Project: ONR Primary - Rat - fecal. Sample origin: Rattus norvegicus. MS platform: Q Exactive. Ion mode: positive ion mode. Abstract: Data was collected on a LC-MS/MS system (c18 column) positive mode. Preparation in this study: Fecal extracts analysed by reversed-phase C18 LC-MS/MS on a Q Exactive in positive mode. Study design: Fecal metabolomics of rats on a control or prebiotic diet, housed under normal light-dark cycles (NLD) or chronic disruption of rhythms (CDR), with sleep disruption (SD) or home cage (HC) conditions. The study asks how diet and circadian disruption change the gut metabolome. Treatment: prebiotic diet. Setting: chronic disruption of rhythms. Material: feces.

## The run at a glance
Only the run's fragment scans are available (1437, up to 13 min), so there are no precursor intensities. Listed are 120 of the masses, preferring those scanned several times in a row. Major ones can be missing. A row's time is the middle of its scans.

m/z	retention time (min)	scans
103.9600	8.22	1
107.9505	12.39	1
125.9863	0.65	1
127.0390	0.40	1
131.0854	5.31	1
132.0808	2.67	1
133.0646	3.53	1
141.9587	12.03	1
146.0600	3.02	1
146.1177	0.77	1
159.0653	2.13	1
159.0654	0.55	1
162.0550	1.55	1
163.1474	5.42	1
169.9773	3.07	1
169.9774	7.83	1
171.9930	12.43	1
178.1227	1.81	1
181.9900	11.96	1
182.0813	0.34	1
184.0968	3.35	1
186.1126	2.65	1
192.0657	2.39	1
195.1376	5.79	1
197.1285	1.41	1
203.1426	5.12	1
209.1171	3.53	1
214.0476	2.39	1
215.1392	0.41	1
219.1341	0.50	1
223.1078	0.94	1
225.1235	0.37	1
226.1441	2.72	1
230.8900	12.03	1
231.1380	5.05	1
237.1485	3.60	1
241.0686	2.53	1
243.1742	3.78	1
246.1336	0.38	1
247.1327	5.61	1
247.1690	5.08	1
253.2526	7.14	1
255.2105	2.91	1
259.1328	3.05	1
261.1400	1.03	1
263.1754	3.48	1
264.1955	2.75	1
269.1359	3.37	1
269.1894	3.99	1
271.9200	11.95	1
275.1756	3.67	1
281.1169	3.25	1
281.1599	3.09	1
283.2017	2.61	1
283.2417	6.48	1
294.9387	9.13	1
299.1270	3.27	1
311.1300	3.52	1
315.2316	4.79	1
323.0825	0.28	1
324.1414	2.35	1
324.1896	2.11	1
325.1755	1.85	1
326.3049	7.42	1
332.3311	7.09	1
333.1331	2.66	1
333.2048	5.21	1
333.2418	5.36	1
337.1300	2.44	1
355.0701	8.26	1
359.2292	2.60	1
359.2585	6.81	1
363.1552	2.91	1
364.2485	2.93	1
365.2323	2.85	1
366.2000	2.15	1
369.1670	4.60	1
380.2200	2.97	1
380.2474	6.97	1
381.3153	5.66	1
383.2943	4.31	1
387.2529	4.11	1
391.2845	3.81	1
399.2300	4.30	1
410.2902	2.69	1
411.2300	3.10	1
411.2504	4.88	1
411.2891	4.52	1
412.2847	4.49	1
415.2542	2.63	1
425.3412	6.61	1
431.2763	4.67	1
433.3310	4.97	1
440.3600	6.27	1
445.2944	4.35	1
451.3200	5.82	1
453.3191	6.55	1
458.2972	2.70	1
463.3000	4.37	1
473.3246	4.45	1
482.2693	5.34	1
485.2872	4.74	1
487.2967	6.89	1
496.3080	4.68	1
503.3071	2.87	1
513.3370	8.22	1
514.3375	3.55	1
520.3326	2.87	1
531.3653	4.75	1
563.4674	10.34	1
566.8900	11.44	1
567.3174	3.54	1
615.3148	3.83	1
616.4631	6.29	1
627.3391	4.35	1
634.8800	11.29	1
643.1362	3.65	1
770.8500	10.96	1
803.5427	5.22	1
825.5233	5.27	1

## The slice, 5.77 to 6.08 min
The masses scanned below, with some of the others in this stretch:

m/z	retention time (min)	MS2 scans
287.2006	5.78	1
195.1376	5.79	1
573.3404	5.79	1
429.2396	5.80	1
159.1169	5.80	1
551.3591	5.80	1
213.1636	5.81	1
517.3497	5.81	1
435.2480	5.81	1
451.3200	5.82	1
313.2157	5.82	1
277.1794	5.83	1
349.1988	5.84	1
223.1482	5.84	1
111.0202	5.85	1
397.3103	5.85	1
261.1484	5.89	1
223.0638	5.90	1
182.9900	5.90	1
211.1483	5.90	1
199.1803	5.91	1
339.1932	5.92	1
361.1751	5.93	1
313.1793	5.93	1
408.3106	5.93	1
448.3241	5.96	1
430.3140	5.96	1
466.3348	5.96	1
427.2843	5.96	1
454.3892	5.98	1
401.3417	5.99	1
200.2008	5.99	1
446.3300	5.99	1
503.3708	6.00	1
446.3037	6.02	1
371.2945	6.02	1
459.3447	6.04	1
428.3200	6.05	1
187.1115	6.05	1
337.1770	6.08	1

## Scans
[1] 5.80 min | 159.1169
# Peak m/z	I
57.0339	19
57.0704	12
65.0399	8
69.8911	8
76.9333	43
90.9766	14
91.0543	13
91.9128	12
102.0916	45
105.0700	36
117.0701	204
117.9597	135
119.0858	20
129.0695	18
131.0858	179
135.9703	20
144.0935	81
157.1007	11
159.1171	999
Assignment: Composition C12H15+; not identified further. Estimated probability 1.00.
Peaks:
  159.1171 = C12H15+ precursor
  144.0935 = C11H12+•
  131.0858 = C10H11+ (loss of C2H4)
  129.0695 = C10H9+ (loss of C2H6)
  119.0858 = C9H11+ (loss of C3H4)
  117.0701 = C9H9+ (loss of C3H6)
  105.0700 = C8H9+ (loss of C4H6)
  91.0543 = C7H7+ (loss of C5H8)
  57.0704 = C4H9+

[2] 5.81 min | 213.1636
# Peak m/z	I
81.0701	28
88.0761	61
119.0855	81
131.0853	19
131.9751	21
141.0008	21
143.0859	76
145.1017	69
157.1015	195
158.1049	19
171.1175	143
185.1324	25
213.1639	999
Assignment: Composition C16H21+; not identified further. Estimated probability 1.00.
Chance of each structure for C16H22O [M+H-H2O]+:
  1,4a-dimethyl-2,3,4,9,10,10a-hexahydrophenanthren-1-ol, CC1(O)CCCC2(C)c3ccccc3CCC12 0.13
  1,1,4a-trimethyl-3,4,9,9a-tetrahydro-2H-fluoren-9-ol, CC1(C)CCCC2(C)c3ccccc3C(O)C12 0.07
  2,4a-dimethyl-1,3,4,9,10,10a-hexahydrophenanthren-2-ol, CC1(O)CCC2(C)c3ccccc3CCC2C1 0.05
  not listed 0.75
Peaks:
  213.1639 = C16H21+ precursor
  185.1324 = C14H17+ (loss of C2H4)
  171.1175 = C13H15+ (loss of C3H6)
  157.1015 = C12H13+ (loss of C4H8)
  145.1017 = C11H13+ (loss of C5H8)
  143.0859 = C11H11+ (loss of C5H10)
  131.0853 = C10H11+ (loss of C6H10)
  119.0855 = C9H11+ (loss of C7H10)
  81.0701 = C6H9+

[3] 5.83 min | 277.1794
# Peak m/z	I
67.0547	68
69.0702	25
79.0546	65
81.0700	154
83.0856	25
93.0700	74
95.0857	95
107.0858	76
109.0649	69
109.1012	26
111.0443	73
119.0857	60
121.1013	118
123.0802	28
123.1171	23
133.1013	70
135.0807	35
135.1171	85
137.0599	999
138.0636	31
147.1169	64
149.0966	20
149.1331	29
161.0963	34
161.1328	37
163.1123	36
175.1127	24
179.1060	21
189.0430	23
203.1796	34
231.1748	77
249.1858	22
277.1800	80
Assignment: Composition C17H25O3+; not identified further. Estimated probability 1.00.
Peaks:
  277.1800 = C17H25O3+ precursor
  231.1748 = C16H23O+ (loss of CH2O2)
  147.1169 = C11H15+
  137.0599 = C8H9O2+
  135.1171 = C10H15+
  133.1013 = C10H13+
  121.1013 = C9H13+
  119.0857 = C9H11+
  111.0443 = C6H7O2+
  109.0649 = C7H9O+
  107.0858 = C8H11+
  95.0857 = C7H11+
  93.0700 = C7H9+
  81.0700 = C6H9+
  79.0546 = C6H7+
  67.0547 = C5H7+

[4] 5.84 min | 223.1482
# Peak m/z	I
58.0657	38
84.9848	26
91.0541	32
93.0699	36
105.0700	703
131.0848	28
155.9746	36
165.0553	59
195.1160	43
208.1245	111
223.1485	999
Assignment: Composition C17H19+; not identified further. Estimated probability 0.95.
Peaks:
  223.1485 = C17H19+ precursor
  208.1245 = C16H16+•
  195.1160 = C15H15+ (loss of C2H4)
  105.0700 = C8H9+
  93.0699 = C7H9+
  91.0541 = C7H7+

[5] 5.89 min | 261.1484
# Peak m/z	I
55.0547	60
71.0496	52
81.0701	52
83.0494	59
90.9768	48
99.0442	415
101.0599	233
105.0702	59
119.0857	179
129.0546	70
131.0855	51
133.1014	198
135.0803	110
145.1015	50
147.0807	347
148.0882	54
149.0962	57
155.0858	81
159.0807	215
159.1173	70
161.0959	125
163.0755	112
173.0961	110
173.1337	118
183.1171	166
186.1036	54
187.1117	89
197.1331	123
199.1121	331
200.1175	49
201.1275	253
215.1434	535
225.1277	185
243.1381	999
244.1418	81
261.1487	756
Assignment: C16H21O3+; most likely C16H20O3 as [M+H]+. No structure assigned. Estimated probability 0.81.
Chance of each structure:
  CC(O)C=CC1C=CC(=O)C1=CCCCCCC(=O)O as [M+H-H2O]+ 0.05
  CC=CCC1C=CC(=O)C1=CCC1CCCC(=O)O1 as [M+H]+ 0.05
  not listed 0.90
Peaks:
  261.1487 = C16H21O3+ precursor
  243.1381 = C16H19O2+ (loss of H2O)
  225.1277 = C16H17O+ (loss of 2 H2O)
  215.1434 = C15H19O+ (loss of CH2O2)
  201.1275 = C14H17O+ (loss of C2H4O2)
  199.1121 = C14H15O+ (loss of C2H6O2)
  197.1331 = C15H17+ (loss of CH2O2 + H2O)
  187.1117 = C13H15O+ (loss of C3H6O2)
  183.1171 = C14H15+ (loss of C2H6O3)
  173.1337 = C13H17+ (loss of C3H4O3)
  173.0961 = C12H13O+ (loss of C4H8O2)
  163.0755 = C10H11O2+ (loss of C6H10O)
  161.0959 = C11H13O+
  159.1173 = C12H15+
  159.0807 = C11H11O+
  155.0858 = C12H11+
  149.0962 = C10H13O+
  147.0807 = C10H11O+
  145.1015 = C11H13+
  135.0803 = C9H11O+
  133.1014 = C10H13+
  131.0855 = C10H11+
  129.0546 = C6H9O3+
  119.0857 = C9H11+
  105.0702 = C8H9+
  101.0599 = C5H9O2+
  99.0442 = C5H7O2+
  83.0494 = C5H7O+
  81.0701 = C6H9+
  71.0496 = C4H7O+
  55.0547 = C4H7+

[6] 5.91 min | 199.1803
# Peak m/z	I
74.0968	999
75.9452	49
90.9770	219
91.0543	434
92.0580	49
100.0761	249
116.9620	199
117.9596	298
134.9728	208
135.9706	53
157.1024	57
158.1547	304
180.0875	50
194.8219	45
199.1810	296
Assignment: Composition C11H23N2O+; not identified further. Estimated probability 0.96. Likely class: Organic carbonic acids and derivatives.
Peaks:
  199.1810 = C11H23N2O+ precursor
  158.1547 = C9H20NO+ (loss of C2H3N)
  100.0761 = C5H10NO+ (loss of C6H13N)
  91.0543 = C7H7+
  74.0968 = C4H12N+

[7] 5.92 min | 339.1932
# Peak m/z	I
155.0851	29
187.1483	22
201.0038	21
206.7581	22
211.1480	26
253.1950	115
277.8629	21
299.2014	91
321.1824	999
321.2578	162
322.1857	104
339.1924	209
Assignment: C20H28NaO3+; most likely C20H28O3 as [M+Na]+. No structure assigned. Estimated probability 0.90.
Chance of each structure for C20H28O3 [M+Na]+:
  CC(C)(O)c1ccc2c(c1)CCC1C(C)(C(=O)O)CCCC21C 0.46
  CC(C)c1ccc2c(c1)C(O)CC1C(C)(C(=O)O)CCCC21C 0.10
  not listed 0.44
Peaks:
  339.1924 = C20H28NaO3+ precursor
  321.1824 = C20H26NaO2+ (loss of H2O)
  299.2014 = C20H27O2+ (loss of HNaO)
  253.1950 = C19H25+ (loss of CH3NaO3)

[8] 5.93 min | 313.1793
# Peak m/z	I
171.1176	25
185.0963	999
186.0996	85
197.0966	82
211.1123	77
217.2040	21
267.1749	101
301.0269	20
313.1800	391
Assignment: Composition C20H25O3+; not identified further. Estimated probability 1.00. Likely class: Prenol lipids.
Peaks:
  313.1800 = C20H25O3+ precursor
  267.1749 = C19H23O+ (loss of CH2O2)
  211.1123 = C15H15O+
  197.0966 = C14H13O+
  185.0963 = C13H13O+

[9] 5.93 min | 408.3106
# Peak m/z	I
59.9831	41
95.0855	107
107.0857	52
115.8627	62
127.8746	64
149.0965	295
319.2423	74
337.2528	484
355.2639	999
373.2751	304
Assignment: Composition C24H42NO4+; not identified further. Estimated probability 1.00. Likely class: Steroids and steroid derivatives.
Peaks:
  373.2751 = C24H37O3+ (loss of H2O + NH3)
  355.2639 = C24H35O2+ (loss of 2 H2O + NH3)
  337.2528 = C24H33O+
  319.2423 = C24H31+
  149.0965 = C10H13O+
  107.0857 = C8H11+
  95.0855 = C7H11+

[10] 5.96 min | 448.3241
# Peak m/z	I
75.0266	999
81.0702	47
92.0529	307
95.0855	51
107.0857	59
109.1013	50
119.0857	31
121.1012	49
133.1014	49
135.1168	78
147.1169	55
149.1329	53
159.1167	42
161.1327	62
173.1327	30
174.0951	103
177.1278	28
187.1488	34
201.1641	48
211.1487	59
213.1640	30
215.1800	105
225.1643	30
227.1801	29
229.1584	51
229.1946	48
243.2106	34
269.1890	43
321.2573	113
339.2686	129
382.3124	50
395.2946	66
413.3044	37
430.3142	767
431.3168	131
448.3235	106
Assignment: Level 3: related to the [M+H-H2O]+ ion of Met-CDCA, CSCCC(NC(=O)CCC(C)C1CCC2C3C(O)CC4CC(O)CCC4(C)C3CCC12C)C(=O)O, with -C2H2O2 (-58.0055 Da). Ion formula C27H46NO2S+. The formula is firmer than the structure.
Peaks:
  448.3235 = C27H46NO2S+ precursor
  430.3142 = C27H44NOS+ (loss of H2O)
  339.2686 = C24H35O+
  321.2573 = C24H33+
  229.1946 = C17H25+
  229.1584 = C16H21O+
  227.1801 = C17H23+
  215.1800 = C16H23+
  213.1640 = C16H21+
  211.1487 = C16H19+
  201.1641 = C15H21+
  177.1278 = C12H17O+
  174.0951 = C8H16NOS+
  173.1327 = C13H17+
  161.1327 = C12H17+
  159.1167 = C12H15+
  149.1329 = C11H17+
  147.1169 = C11H15+
  135.1168 = C10H15+
  133.1014 = C10H13+
  121.1012 = C9H13+
  119.0857 = C9H11+
  109.1013 = C8H13+
  107.0857 = C8H11+
  95.0855 = C7H11+
  92.0529 = C3H10NS+
  81.0702 = C6H9+
  75.0266 = C3H7S+

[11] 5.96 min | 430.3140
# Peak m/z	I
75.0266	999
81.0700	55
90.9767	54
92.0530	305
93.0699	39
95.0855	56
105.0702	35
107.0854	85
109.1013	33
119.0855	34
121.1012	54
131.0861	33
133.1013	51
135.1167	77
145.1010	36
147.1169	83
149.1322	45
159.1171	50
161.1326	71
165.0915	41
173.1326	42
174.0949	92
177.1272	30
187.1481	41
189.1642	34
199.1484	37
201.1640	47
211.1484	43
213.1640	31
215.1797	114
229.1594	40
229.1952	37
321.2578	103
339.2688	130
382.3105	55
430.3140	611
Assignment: Best ion formula, uncertain: C27H44NOS+. Estimated probability 0.81.
Peaks:
  430.3140 = C27H44NOS+ precursor
  382.3105 = C26H40NO+ (loss of CH4S)
  339.2688 = C24H35O+ (loss of C3H9NS)
  321.2578 = C24H33+
  229.1594 = C16H21O+
  215.1797 = C16H23+
  211.1484 = C16H19+
  201.1640 = C15H21+
  187.1481 = C14H19+
  174.0949 = C8H16NOS+
  173.1326 = C13H17+
  161.1326 = C12H17+
  159.1171 = C12H15+
  149.1322 = C11H17+
  147.1169 = C11H15+
  135.1167 = C10H15+
  133.1013 = C10H13+
  121.1012 = C9H13+
  107.0854 = C8H11+
  95.0855 = C7H11+
  92.0530 = C3H10NS+
  81.0700 = C6H9+
  75.0266 = C3H7S+

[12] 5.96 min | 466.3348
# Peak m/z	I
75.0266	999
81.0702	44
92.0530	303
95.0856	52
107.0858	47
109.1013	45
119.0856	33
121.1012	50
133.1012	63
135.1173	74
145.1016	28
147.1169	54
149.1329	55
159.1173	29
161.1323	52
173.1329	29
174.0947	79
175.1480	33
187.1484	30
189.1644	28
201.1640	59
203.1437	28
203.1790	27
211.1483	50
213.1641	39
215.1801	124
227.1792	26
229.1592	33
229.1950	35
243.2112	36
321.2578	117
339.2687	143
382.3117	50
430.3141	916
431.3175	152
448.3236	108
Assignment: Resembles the [M+H]+ spectrum of Met-HDCA (CSCCC(NC(=O)CCC(C)C1CCC2C3CC(O)C4CC(O)CCC4(C)C3CCC12C)C(=O)O, m/z 524.3404); the precursor differs by -C2H2O2. Likely C27H47NO3S, observed as [M+H]+. The scaffold is a hypothesis.
Peaks:
  448.3236 = C27H46NO2S+ (loss of H2O)
  430.3141 = C27H44NOS+ (loss of 2 H2O)
  382.3117 = C26H40NO+
  339.2687 = C24H35O+
  321.2578 = C24H33+
  229.1592 = C16H21O+
  227.1792 = C17H23+
  215.1801 = C16H23+
  213.1641 = C16H21+
  211.1483 = C16H19+
  203.1437 = C14H19O+
  201.1640 = C15H21+
  189.1644 = C14H21+
  187.1484 = C14H19+
  175.1480 = C13H19+
  174.0947 = C8H16NOS+
  173.1329 = C13H17+
  161.1323 = C12H17+
  159.1173 = C12H15+
  149.1329 = C11H17+
  147.1169 = C11H15+
  145.1016 = C11H13+
  135.1173 = C10H15+
  133.1012 = C10H13+
  121.1012 = C9H13+
  119.0856 = C9H11+
  109.1013 = C8H13+
  107.0858 = C8H11+
  95.0856 = C7H11+
  92.0530 = C3H10NS+
  81.0702 = C6H9+
  75.0266 = C3H7S+

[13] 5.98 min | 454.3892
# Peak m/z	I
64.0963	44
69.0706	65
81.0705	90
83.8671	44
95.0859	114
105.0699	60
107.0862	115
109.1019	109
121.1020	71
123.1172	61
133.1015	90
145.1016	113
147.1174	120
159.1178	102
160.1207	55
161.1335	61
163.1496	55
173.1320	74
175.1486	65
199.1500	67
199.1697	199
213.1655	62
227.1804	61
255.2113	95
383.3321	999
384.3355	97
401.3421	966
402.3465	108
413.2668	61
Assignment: [M+NH4]+ of C27H48O4: 5beta-cholestane-3alpha,7alpha,12alpha,26-tetrol, CC(CO)CCCC(C)C1CCC2C3C(O)CC4CC(O)CCC4(C)C3CC(O)C12C, or an isomer much like it. Estimated probability 0.90. Likely class: Steroids and steroid derivatives.
Chance of each structure for C27H48O4 [M+NH4]+:
  5beta-cholestane-3alpha,7alpha,12alpha,26-tetrol, CC(CO)CCCC(C)C1CCC2C3C(O)CC4CC(O)CCC4(C)C3CC(O)C12C 0.41
  5beta-Cholestane-3alpha,7alpha,12alpha,23-tetrol, CC(C)CC(O)CC(C)C1CCC2C3C(O)CC4CC(O)CCC4(C)C3CC(O)C12C 0.05
  Cholestane-3,7,12,25-tetrol, CC(CCCC(C)(C)O)C1CCC2C3C(O)CC4CC(O)CCC4(C)C3CC(O)C12C 0.04
  5alpha-Cholestane-3alpha,7alpha,16alpha,26-tetrol, CC(CO)CCCC(C)C1C(O)CC2C3C(O)CC4CC(O)CCC4(C)C3CCC21C 0.04
  5beta-cholestane-3alpha,7alpha,12alpha,24-tetrol, CC(C)C(O)CCC(C)C1CCC2C3C(O)CC4CC(O)CCC4(C)C3CC(O)C12C 0.03
  not listed 0.43
Peaks:
  401.3421 = C27H45O2+ (loss of 2 H2O + NH3)
  383.3321 = C27H43O+
  227.1804 = C17H23+
  199.1697 = C12H23O2+
  175.1486 = C13H19+
  173.1320 = C13H17+
  161.1335 = C12H17+
  159.1178 = C12H15+
  147.1174 = C11H15+
  145.1016 = C11H13+
  133.1015 = C10H13+
  123.1172 = C9H15+
  121.1020 = C9H13+
  109.1019 = C8H13+
  107.0862 = C8H11+
  105.0699 = C8H9+
  95.0859 = C7H11+
  81.0705 = C6H9+
  69.0706 = C5H9+

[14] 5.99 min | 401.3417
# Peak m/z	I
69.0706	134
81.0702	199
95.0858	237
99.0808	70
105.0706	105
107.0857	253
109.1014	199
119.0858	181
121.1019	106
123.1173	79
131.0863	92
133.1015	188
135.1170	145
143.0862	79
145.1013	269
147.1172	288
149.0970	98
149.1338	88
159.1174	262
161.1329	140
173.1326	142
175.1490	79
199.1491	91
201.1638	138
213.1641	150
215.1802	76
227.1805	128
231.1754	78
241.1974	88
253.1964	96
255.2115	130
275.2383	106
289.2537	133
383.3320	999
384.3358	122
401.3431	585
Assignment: Appears at about the same time as scan 13, and the two masses fit one molecule, C27H48O4, as [M+NH4]+ there and [M+H-2H2O]+ here. That would make the ion C27H45O2+.
Peaks:
  401.3431 = C27H45O2+ precursor
  383.3320 = C27H43O+ (loss of H2O)
  289.2537 = C20H33O+
  275.2383 = C19H31O+
  255.2115 = C19H27+
  231.1754 = C16H23O+
  227.1805 = C17H23+
  215.1802 = C16H23+
  213.1641 = C16H21+
  201.1638 = C15H21+
  199.1491 = C15H19+
  175.1490 = C13H19+
  173.1326 = C13H17+
  161.1329 = C12H17+
  159.1174 = C12H15+
  149.0970 = C10H13O+
  147.1172 = C11H15+
  145.1013 = C11H13+
  143.0862 = C11H11+
  135.1170 = C10H15+
  133.1015 = C10H13+
  131.0863 = C10H11+
  123.1173 = C9H15+
  121.1019 = C9H13+
  119.0858 = C9H11+
  109.1014 = C8H13+
  107.0857 = C8H11+
  105.0706 = C8H9+
  99.0808 = C6H11O+
  95.0858 = C7H11+
  81.0702 = C6H9+
  69.0706 = C5H9+

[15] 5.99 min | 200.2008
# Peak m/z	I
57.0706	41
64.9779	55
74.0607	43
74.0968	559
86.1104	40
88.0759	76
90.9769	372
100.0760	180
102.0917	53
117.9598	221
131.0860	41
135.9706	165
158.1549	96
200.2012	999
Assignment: C12H26NO+; most likely C12H25NO as [M+H]+. No structure assigned. Estimated probability 0.96.
Chance of each structure for C12H25NO [M+H]+:
  N,N-diethyloctanamide, CCCCCCCC(=O)N(CC)CC 0.34
  N-methyl-N-propyloctanamide, CCCCCCCC(=O)N(C)CCC 0.08
  Dodecanamide, CCCCCCCCCCCC(N)=O 0.03
  not listed 0.55
Peaks:
  200.2012 = C12H26NO+ precursor
  158.1549 = C9H20NO+ (loss of C3H6)
  102.0917 = C5H12NO+ (loss of C7H14)
  100.0760 = C5H10NO+
  88.0759 = C4H10NO+
  74.0968 = C4H12N+
  74.0607 = C3H8NO+
  57.0706 = C4H9+

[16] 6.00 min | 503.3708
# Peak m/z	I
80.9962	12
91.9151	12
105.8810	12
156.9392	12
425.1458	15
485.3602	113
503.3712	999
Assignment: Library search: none. Tentative formulas, best first: C26H51N2O7+, score 0.45; C29H52NaO5+, score 0.13. Losses from the precursor: H2O to 485.3602.

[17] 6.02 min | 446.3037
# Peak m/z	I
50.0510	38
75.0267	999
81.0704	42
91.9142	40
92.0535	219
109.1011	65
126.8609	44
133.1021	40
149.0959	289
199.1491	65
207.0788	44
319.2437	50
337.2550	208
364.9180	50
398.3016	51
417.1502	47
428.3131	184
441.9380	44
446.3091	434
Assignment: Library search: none. Tentative formulas, best first: C22H44N3O4S+, score 0.10. Fragments with one fitting formula: 109.1011 C8H13+.

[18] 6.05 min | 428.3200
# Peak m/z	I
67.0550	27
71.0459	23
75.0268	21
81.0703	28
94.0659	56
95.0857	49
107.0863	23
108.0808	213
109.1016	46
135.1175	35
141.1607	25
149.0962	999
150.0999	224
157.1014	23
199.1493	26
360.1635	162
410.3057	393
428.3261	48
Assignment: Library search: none. No formula scored well. Fragments with one fitting formula: 108.0808 C7H10N+, 94.0659 C6H8N+.

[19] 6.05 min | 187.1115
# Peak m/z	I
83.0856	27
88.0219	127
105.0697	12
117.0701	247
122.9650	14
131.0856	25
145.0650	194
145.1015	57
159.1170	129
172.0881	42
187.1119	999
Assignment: Composition C13H15O+; not identified further. Estimated probability 0.90.
Peaks:
  187.1119 = C13H15O+ precursor
  172.0881 = C12H12O+•
  159.1170 = C12H15+ (loss of CO)
  145.1015 = C11H13+ (loss of C2H2O)
  145.0650 = C10H9O+ (loss of C3H6)
  131.0856 = C10H11+ (loss of C3H4O)
  117.0701 = C9H9+ (loss of C4H6O)
  105.0697 = C8H9+ (loss of C5H6O)
  83.0856 = C6H11+

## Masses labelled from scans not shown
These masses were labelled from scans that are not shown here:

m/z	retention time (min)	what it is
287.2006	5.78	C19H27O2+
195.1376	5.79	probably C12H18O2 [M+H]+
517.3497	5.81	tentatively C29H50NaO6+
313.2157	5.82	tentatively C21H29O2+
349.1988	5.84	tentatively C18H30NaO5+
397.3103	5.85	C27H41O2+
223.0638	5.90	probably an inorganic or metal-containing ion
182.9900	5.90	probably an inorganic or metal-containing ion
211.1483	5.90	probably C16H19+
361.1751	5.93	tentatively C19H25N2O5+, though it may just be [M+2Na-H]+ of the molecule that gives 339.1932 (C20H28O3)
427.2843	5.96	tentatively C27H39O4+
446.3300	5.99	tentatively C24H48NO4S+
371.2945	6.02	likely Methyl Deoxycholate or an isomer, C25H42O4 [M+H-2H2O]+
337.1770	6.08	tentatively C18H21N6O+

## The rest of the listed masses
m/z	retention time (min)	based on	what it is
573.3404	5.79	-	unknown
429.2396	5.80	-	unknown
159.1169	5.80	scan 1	C12H15+
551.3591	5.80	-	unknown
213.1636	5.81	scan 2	C16H21+
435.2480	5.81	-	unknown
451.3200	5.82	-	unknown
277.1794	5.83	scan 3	C17H25O3+
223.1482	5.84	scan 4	C17H19+
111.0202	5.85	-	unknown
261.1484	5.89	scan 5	probably C16H20O3 [M+H]+
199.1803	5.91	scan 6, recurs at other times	C11H23N2O+ (perhaps background, or a peak's tail)
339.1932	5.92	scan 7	probably C20H28O3 [M+Na]+
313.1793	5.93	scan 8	C20H25O3+
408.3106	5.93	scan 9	C24H42NO4+
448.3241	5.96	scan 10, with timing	probably [M+H-H2O]+ of the molecule that gives 466.3348 (C27H47NO3S)
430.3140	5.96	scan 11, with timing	probably [M+H-2H2O]+ of the molecule that gives 466.3348 (C27H47NO3S)
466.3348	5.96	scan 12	probably C27H47NO3S [M+H]+
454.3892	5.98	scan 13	5beta-cholestane-3alpha,7alpha,12alpha,26-tetrol or an isomer, C27H48O4 [M+NH4]+
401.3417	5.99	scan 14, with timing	probably [M+H-2H2O]+ of the molecule that gives 454.3892 (C27H48O4)
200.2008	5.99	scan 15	probably C12H25NO [M+H]+
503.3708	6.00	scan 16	unknown
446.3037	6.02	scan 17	unknown
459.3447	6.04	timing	probably [M+Na]+ of the molecule that gives 454.3892 (C27H48O4)
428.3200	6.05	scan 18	unknown
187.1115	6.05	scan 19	C13H15O+

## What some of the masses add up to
- At 5.96 min, 3 masses probably come from one molecule, C27H47NO3S: 466.3348 [M+H]+, 448.3241 [M+H-H2O]+ and 430.3140 [M+H-2H2O]+.
- At 5.98 min, 3 masses probably come from one molecule, 5beta-cholestane-3alpha,7alpha,12alpha,26-tetrol or an isomer (C27H48O4): 454.3892 [M+NH4]+, 459.3447 [M+Na]+ and 401.3417 [M+H-2H2O]+.